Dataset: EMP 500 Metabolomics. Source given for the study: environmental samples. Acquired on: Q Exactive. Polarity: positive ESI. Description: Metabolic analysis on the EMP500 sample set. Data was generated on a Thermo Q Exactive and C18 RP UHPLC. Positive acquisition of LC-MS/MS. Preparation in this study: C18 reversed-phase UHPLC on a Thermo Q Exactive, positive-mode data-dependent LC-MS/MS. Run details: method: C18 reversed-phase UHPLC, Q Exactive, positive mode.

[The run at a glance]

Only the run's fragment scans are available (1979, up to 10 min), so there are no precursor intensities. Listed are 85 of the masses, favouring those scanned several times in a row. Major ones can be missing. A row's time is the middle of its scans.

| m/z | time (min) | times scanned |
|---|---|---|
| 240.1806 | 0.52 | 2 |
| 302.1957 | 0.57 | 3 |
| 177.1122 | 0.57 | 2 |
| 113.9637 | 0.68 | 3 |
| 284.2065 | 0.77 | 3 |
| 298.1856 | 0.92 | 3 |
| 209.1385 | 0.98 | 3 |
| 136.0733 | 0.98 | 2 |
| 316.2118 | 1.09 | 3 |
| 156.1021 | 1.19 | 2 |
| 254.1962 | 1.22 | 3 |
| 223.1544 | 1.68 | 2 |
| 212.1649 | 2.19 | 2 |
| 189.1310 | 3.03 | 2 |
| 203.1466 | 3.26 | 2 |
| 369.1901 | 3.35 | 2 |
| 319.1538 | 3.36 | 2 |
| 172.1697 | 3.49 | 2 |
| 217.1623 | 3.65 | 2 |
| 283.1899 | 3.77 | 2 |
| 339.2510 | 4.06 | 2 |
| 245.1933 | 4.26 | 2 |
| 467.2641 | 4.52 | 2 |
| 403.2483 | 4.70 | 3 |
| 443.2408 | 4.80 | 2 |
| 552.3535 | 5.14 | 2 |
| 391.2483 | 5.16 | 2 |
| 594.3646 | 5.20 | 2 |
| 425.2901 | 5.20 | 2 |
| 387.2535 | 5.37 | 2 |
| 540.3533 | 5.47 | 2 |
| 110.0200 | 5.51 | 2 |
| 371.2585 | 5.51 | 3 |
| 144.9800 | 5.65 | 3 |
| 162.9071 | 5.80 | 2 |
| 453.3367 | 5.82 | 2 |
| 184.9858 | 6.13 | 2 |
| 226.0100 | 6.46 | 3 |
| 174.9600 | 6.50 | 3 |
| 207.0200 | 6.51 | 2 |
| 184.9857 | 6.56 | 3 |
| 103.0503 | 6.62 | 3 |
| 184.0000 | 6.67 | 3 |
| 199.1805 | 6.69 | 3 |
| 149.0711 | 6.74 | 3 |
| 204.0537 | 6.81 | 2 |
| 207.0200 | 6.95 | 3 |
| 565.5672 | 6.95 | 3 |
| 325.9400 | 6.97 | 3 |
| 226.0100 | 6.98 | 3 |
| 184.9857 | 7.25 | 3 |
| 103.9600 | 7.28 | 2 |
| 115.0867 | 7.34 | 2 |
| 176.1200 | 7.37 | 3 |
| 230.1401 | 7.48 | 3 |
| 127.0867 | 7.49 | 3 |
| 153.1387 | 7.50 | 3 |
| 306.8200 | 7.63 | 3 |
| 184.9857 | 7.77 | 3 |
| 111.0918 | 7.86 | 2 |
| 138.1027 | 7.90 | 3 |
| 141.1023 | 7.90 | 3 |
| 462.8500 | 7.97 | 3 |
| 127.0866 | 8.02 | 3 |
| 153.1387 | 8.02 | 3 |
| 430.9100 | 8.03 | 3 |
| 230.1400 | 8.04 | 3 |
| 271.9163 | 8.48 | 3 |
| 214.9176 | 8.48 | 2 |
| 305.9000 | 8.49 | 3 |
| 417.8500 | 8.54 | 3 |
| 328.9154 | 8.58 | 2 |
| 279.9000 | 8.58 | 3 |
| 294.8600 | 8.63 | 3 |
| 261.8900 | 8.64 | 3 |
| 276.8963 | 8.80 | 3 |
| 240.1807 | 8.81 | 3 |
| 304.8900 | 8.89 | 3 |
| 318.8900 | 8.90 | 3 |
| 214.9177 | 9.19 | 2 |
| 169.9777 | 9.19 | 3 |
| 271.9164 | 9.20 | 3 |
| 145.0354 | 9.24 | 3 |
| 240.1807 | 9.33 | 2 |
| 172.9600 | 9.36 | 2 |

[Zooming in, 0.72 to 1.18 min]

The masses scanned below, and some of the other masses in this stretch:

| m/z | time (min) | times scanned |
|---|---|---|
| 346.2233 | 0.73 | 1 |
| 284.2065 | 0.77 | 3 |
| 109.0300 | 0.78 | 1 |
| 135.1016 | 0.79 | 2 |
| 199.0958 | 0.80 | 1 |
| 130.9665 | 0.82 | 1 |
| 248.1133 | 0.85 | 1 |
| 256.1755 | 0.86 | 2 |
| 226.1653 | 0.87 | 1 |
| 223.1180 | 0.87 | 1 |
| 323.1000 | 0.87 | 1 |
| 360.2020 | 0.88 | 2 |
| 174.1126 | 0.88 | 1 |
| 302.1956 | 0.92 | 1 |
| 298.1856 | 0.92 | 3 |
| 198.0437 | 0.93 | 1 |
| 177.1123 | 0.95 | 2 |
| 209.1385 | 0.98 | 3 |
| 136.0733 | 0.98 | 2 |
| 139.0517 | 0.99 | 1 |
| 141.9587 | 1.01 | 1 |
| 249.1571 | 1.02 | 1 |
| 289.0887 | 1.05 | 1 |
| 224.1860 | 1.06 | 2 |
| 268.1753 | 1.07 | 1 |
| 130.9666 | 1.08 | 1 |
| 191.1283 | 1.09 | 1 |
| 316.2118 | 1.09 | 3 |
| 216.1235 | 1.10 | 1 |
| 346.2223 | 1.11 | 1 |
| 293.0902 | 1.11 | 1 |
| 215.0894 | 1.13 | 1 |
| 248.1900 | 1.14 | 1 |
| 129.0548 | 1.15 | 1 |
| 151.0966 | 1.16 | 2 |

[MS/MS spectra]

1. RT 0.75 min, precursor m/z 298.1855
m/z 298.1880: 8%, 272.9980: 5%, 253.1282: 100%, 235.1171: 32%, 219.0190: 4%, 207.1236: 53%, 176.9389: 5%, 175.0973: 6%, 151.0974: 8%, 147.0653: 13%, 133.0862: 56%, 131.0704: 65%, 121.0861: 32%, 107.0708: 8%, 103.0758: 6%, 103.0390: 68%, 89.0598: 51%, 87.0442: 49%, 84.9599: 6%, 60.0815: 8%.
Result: C12H28NO7+; most likely C12H24O7 as [M+NH4]+. No structure assigned.
Peak formulas, by exact mass:
- m/z 87.0442 C4H7O2+
- m/z 89.0598 C4H9O2+
- m/z 103.0390 C4H7O3+
- m/z 103.0758 C5H11O2+
- m/z 107.0708 C4H11O3+
- m/z 121.0861 C5H13O3+
- m/z 131.0704 C6H11O3+
- m/z 133.0862 C6H13O3+
- m/z 147.0653 C6H11O4+
- m/z 151.0974 C6H15O4+
- m/z 207.1236 C9H19O5+
- m/z 235.1171 C10H19O6+
- m/z 253.1282 C10H21O7+
- m/z 298.1880 C12H28NO7+ (precursor)
Candidates for C12H24O7 [M+NH4]+, with the chance of each:
- 48% CCOC(=O)COCCOCCOCCOCCO
- 52% something else

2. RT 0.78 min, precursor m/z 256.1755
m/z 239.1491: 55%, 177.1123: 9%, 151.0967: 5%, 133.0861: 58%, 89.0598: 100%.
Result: [M+NH4]+ of C10H22O6. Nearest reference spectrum pentaethylene glycol, OCCOCCOCCOCCOCCO; the fit is partial, so an isomer is as likely.
Peak formulas, by exact mass:
- m/z 89.0598 C4H9O2+
- m/z 133.0861 C6H13O3+
- m/z 177.1123 C8H17O4+

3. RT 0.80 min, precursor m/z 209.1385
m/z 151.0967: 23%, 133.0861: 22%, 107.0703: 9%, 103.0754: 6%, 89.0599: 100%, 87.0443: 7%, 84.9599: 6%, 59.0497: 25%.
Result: C9H21O5+; most likely C9H20O5 as [M+H]+. No structure assigned. Class: Organooxygen compounds.
Peak formulas, by exact mass:
- m/z 59.0497 C3H7O+
- m/z 87.0443 C4H7O2+
- m/z 89.0599 C4H9O2+
- m/z 103.0754 C5H11O2+
- m/z 107.0703 C4H11O3+
- m/z 133.0861 C6H13O3+
- m/z 151.0967 C6H15O4+
Candidates for C9H20O5 [M+H]+, with the chance of each:
- 16% 2-[2-[2-(2-hydroxyethoxy)ethoxy]ethoxy]propan-1-ol, CC(CO)OCCOCCOCCO (in silico)
- 6% COCCOCCOCCOCCO
- 78% something else

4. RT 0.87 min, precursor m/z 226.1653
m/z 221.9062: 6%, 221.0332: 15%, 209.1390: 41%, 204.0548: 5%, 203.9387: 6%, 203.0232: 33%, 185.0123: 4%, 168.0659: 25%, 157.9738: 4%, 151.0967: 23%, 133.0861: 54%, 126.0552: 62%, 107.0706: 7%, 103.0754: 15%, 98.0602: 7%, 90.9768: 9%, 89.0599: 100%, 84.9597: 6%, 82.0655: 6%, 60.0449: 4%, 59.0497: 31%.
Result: C9H24NO5+; most likely C9H20O5 as [M+NH4]+. No structure assigned. Class: Organooxygen compounds.
Peak formulas, by exact mass:
- m/z 59.0497 C3H7O+
- m/z 89.0599 C4H9O2+
- m/z 103.0754 C5H11O2+
- m/z 107.0706 C4H11O3+
- m/z 133.0861 C6H13O3+
- m/z 151.0967 C6H15O4+
- m/z 209.1390 C9H21O5+
Candidates for C9H20O5 [M+NH4]+, with the chance of each:
- 45% COCCOCCOCCOCCO
- 5% 3-[2-[2-(2-hydroxyethoxy)ethoxy]ethoxy]propan-1-ol, OCCCOCCOCCOCCO (in silico)
- 3% 1-[2-[2-(2-hydroxyethoxy)ethoxy]ethoxy]propan-2-ol, CC(O)COCCOCCOCCO (in silico)
- 47% something else

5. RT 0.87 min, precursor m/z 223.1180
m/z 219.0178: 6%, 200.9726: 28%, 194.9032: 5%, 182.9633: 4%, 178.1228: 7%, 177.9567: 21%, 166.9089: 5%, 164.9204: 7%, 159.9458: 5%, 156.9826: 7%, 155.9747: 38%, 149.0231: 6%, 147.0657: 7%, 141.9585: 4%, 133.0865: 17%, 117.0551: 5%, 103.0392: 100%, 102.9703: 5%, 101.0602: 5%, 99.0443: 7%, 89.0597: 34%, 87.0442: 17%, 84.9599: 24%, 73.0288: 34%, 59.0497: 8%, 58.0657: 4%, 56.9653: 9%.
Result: C9H19O6+; most likely C9H18O6 as [M+H]+. No structure assigned. Class: Carboxylic acids and derivatives.
Peak formulas, by exact mass:
- m/z 59.0497 C3H7O+
- m/z 73.0288 C3H5O2+
- m/z 87.0442 C4H7O2+
- m/z 89.0597 C4H9O2+
- m/z 99.0443 C5H7O2+
- m/z 101.0602 C5H9O2+
- m/z 103.0392 C4H7O3+
- m/z 117.0551 C5H9O3+
- m/z 133.0865 C6H13O3+
- m/z 147.0657 C6H11O4+
Candidates for C9H18O6 [M+H]+, with the chance of each:
- 12% COCCOCCOCCOC(=O)CO (in silico)
- 88% something else

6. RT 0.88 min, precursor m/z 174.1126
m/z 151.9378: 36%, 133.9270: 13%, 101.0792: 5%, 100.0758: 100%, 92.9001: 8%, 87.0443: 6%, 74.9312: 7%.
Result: C8H16NO3+; most likely C8H15NO3 as [M+H]+. No structure assigned.
Peak formulas, by exact mass:
- m/z 87.0443 C4H7O2+
- m/z 100.0758 C5H10NO+

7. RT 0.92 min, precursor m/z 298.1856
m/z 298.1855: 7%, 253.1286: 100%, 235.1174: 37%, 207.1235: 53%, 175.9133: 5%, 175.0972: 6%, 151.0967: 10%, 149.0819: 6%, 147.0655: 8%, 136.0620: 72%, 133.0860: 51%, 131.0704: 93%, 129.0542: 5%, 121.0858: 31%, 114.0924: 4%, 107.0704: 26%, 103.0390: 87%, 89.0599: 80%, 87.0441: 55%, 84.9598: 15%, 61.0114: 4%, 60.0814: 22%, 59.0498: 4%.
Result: The ion is C12H28NO7+.
Peak formulas, by exact mass:
- m/z 59.0498 C3H7O+
- m/z 87.0441 C4H7O2+
- m/z 89.0599 C4H9O2+
- m/z 103.0390 C4H7O3+
- m/z 107.0704 C4H11O3+
- m/z 121.0858 C5H13O3+
- m/z 129.0542 C6H9O3+
- m/z 131.0704 C6H11O3+
- m/z 133.0860 C6H13O3+
- m/z 147.0655 C6H11O4+
- m/z 149.0819 C6H13O4+
- m/z 151.0967 C6H15O4+
- m/z 207.1235 C9H19O5+
- m/z 235.1174 C10H19O6+
- m/z 253.1286 C10H21O7+
- m/z 298.1855 C12H28NO7+ (precursor)

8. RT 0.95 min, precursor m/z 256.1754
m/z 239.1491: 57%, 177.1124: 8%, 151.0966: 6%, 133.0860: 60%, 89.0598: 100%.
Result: C10H22O6, seen as [M+NH4]+; assigned to pentaethylene glycol, OCCOCCOCCOCCOCCO. Class: Organooxygen compounds.
Peak formulas, by exact mass:
- m/z 89.0598 C4H9O2+
- m/z 133.0860 C6H13O3+
- m/z 151.0966 C6H15O4+
- m/z 177.1124 C8H17O4+
- m/z 239.1491 C10H23O6+
Candidates for C10H22O6 [M+NH4]+, with the chance of each:
- 91% pentaethylene glycol, OCCOCCOCCOCCOCCO
- 9% something else

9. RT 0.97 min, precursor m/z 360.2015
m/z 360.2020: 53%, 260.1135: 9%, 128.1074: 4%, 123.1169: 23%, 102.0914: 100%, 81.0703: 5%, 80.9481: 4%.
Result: C17H30NO7+; most likely C17H29NO7 as [M+H]+. No structure assigned.
Peak formulas, by exact mass:
- m/z 81.0703 C6H9+
- m/z 102.0914 C5H12NO+
- m/z 123.1169 C9H15+
- m/z 128.1074 C7H14NO+
- m/z 260.1135 C11H18NO6+
- m/z 360.2020 C17H30NO7+ (precursor)
Candidates for C17H29NO7 [M+H]+, with the chance of each:
- 13% CC1(C)CC(OC(=O)CC(CC(=O)O)C(=O)O)CC(C)(C)N1CCO (in silico)
- 87% something else

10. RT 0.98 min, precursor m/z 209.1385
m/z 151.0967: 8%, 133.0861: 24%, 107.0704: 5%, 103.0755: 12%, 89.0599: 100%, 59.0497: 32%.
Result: C9H21O5+; most likely C9H20O5 as [M+H]+. No structure assigned. Class: Organooxygen compounds.
Peak formulas, by exact mass:
- m/z 59.0497 C3H7O+
- m/z 89.0599 C4H9O2+
- m/z 103.0755 C5H11O2+
- m/z 107.0704 C4H11O3+
- m/z 133.0861 C6H13O3+
- m/z 151.0967 C6H15O4+
Candidates for C9H20O5 [M+H]+, with the chance of each:
- 16% 2-[2-[2-(2-hydroxyethoxy)ethoxy]ethoxy]propan-1-ol, CC(CO)OCCOCCOCCO (in silico)
- 6% COCCOCCOCCOCCO
- 78% something else

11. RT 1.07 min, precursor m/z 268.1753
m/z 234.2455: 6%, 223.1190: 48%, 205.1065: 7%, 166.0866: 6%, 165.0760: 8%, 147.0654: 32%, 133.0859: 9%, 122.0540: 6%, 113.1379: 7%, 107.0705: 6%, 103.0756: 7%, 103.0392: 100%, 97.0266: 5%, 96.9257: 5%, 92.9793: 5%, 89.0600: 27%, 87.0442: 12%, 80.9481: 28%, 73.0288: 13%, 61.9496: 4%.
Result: C11H26NO6+; most likely C11H22O6 as [M+NH4]+. No structure assigned. Class: Carboxylic acids and derivatives.
Peak formulas, by exact mass:
- m/z 73.0288 C3H5O2+
- m/z 87.0442 C4H7O2+
- m/z 89.0600 C4H9O2+
- m/z 103.0392 C4H7O3+
- m/z 103.0756 C5H11O2+
- m/z 107.0705 C4H11O3+
- m/z 133.0859 C6H13O3+
- m/z 147.0654 C6H11O4+
- m/z 165.0760 C6H13O5+
- m/z 166.0866 C9H12NO2+
- m/z 205.1065 C9H17O5+
- m/z 223.1190 C9H19O6+

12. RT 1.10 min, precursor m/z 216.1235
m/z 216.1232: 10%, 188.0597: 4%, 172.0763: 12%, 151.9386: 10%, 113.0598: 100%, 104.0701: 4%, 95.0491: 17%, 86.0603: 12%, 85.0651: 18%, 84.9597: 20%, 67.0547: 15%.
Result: C10H18NO4+; most likely C10H17NO4 as [M+H]+. No structure assigned.
Peak formulas, by exact mass:
- m/z 67.0547 C5H7+
- m/z 85.0651 C5H9O+
- m/z 86.0603 C4H8NO+
- m/z 95.0491 C6H7O+
- m/z 104.0701 C4H10NO2+
- m/z 113.0598 C6H9O2+
- m/z 216.1232 C10H18NO4+ (precursor)
Candidates for C10H17NO4 [M+H]+, with the chance of each:
- 48% Fuscoatramide, CC(=CC(=O)NCCCC(=O)O)CCO
- 4% CC(=O)CCCC(=O)NCCCC(=O)O (in silico)
- 48% something else

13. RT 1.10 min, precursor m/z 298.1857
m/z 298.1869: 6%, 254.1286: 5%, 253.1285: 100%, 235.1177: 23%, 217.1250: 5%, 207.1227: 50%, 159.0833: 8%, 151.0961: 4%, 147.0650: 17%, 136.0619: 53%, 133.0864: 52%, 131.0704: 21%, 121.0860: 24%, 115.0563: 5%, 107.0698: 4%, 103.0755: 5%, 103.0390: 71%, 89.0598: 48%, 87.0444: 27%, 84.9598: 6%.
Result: C12H28NO7+; most likely C12H24O7 as [M+NH4]+. No structure assigned. Class: Carboxylic acids and derivatives.
Peak formulas, by exact mass:
- m/z 87.0444 C4H7O2+
- m/z 89.0598 C4H9O2+
- m/z 103.0390 C4H7O3+
- m/z 103.0755 C5H11O2+
- m/z 107.0698 C4H11O3+
- m/z 121.0860 C5H13O3+
- m/z 131.0704 C6H11O3+
- m/z 133.0864 C6H13O3+
- m/z 147.0650 C6H11O4+
- m/z 151.0961 C6H15O4+
- m/z 207.1227 C9H19O5+
- m/z 235.1177 C10H19O6+
- m/z 253.1285 C10H21O7+
- m/z 298.1869 C12H28NO7+ (precursor)
Candidates for C12H24O7 [M+NH4]+, with the chance of each:
- 48% CCOC(=O)COCCOCCOCCOCCO
- 52% something else

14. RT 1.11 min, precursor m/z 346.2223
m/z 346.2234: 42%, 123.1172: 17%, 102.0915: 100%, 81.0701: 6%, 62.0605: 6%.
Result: C17H32NO6+; most likely C17H31NO6 as [M+H]+. No structure assigned.
Peak formulas, by exact mass:
- m/z 62.0605 C2H8NO+
- m/z 81.0701 C6H9+
- m/z 102.0915 C5H12NO+
- m/z 123.1172 C9H15+
- m/z 346.2234 C17H32NO6+ (precursor)
Candidates for C17H31NO6 [M+H]+, with the chance of each:
- 16% CC1(C)CC(OC(=O)CCC(=O)OCCO)CC(C)(C)N1CCO (in silico)
- 5% CC1(C)CC(OCCOC(=O)CCC(=O)O)CC(C)(C)N1CCO (in silico)
- 79% something else

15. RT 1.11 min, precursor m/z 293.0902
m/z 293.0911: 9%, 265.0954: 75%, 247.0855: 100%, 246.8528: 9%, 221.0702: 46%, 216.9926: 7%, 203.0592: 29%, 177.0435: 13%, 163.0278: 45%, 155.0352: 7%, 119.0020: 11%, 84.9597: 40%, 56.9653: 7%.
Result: Mass differences fit CO to 265.0954, CH2O2 to 247.0855. Tentative formulas, best first: C10H18N2O6P+ 0.31; C15H14N2NaO3+ 0.23. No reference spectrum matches.

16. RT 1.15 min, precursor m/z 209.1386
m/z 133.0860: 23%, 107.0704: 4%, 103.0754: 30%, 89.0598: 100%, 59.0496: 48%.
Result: [M+H]+ of C9H20O5, probably COCCOCCOCCOCCO. Class: Organooxygen compounds.
Peak formulas, by exact mass:
- m/z 59.0496 C3H7O+
- m/z 89.0598 C4H9O2+
- m/z 103.0754 C5H11O2+
- m/z 107.0704 C4H11O3+
- m/z 133.0860 C6H13O3+
Candidates for C9H20O5 [M+H]+, with the chance of each:
- 82% COCCOCCOCCOCCO
- 18% something else

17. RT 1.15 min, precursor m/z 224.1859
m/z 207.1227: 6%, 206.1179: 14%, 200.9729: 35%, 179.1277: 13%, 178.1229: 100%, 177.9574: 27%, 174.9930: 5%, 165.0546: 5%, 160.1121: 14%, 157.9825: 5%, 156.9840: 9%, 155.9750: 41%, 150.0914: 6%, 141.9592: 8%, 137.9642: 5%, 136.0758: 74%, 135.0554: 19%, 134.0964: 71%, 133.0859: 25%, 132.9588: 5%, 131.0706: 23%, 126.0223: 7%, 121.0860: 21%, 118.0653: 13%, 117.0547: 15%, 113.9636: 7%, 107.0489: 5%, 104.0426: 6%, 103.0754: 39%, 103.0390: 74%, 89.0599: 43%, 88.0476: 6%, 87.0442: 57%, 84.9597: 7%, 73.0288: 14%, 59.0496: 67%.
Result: Ion formula probably C10H26NO4+. This spectrum alone may not be enough to confirm it.

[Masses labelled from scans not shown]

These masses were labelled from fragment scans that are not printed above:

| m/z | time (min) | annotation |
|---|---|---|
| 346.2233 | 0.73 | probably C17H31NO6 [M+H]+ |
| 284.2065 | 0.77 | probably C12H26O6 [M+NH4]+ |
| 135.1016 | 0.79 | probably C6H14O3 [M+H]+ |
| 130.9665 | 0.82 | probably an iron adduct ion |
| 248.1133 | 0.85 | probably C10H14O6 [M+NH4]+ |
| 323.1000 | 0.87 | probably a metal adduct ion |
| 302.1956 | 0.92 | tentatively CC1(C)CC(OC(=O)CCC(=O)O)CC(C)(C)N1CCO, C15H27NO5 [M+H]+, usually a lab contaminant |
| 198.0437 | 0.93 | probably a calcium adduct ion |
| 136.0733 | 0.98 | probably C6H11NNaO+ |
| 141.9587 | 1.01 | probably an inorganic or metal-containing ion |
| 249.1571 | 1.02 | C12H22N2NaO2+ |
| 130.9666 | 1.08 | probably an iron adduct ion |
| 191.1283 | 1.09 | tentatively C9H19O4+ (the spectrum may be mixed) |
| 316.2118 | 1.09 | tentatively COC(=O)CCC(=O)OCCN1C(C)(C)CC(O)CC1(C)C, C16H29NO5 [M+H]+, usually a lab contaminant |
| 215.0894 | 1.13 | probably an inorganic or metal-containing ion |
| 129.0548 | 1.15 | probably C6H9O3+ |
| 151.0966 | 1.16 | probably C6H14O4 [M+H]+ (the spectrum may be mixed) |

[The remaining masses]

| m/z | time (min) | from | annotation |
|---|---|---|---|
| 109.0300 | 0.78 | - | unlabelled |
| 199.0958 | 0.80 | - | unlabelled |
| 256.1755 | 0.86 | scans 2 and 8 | pentaethylene glycol, C10H22O6 [M+NH4]+, usually a lab contaminant |
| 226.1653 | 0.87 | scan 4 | probably C9H20O5 [M+NH4]+ |
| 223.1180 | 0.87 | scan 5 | probably C9H18O6 [M+H]+ |
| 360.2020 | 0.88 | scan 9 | probably C17H29NO7 [M+H]+ |
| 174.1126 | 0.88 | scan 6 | probably C8H15NO3 [M+H]+ |
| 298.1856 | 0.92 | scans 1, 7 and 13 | probably C12H24O7 [M+NH4]+ |
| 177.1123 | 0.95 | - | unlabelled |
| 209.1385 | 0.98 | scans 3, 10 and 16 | likely COCCOCCOCCOCCO, C9H20O5 [M+H]+, usually a lab contaminant |
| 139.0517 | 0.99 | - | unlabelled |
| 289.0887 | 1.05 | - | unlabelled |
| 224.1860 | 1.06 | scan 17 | tentatively C10H26NO4+ |
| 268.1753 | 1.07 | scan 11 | probably C11H22O6 [M+NH4]+ |
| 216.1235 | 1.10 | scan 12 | probably C10H17NO4 [M+H]+ |
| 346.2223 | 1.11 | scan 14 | probably C17H31NO6 [M+H]+ |
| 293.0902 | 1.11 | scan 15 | unlabelled |
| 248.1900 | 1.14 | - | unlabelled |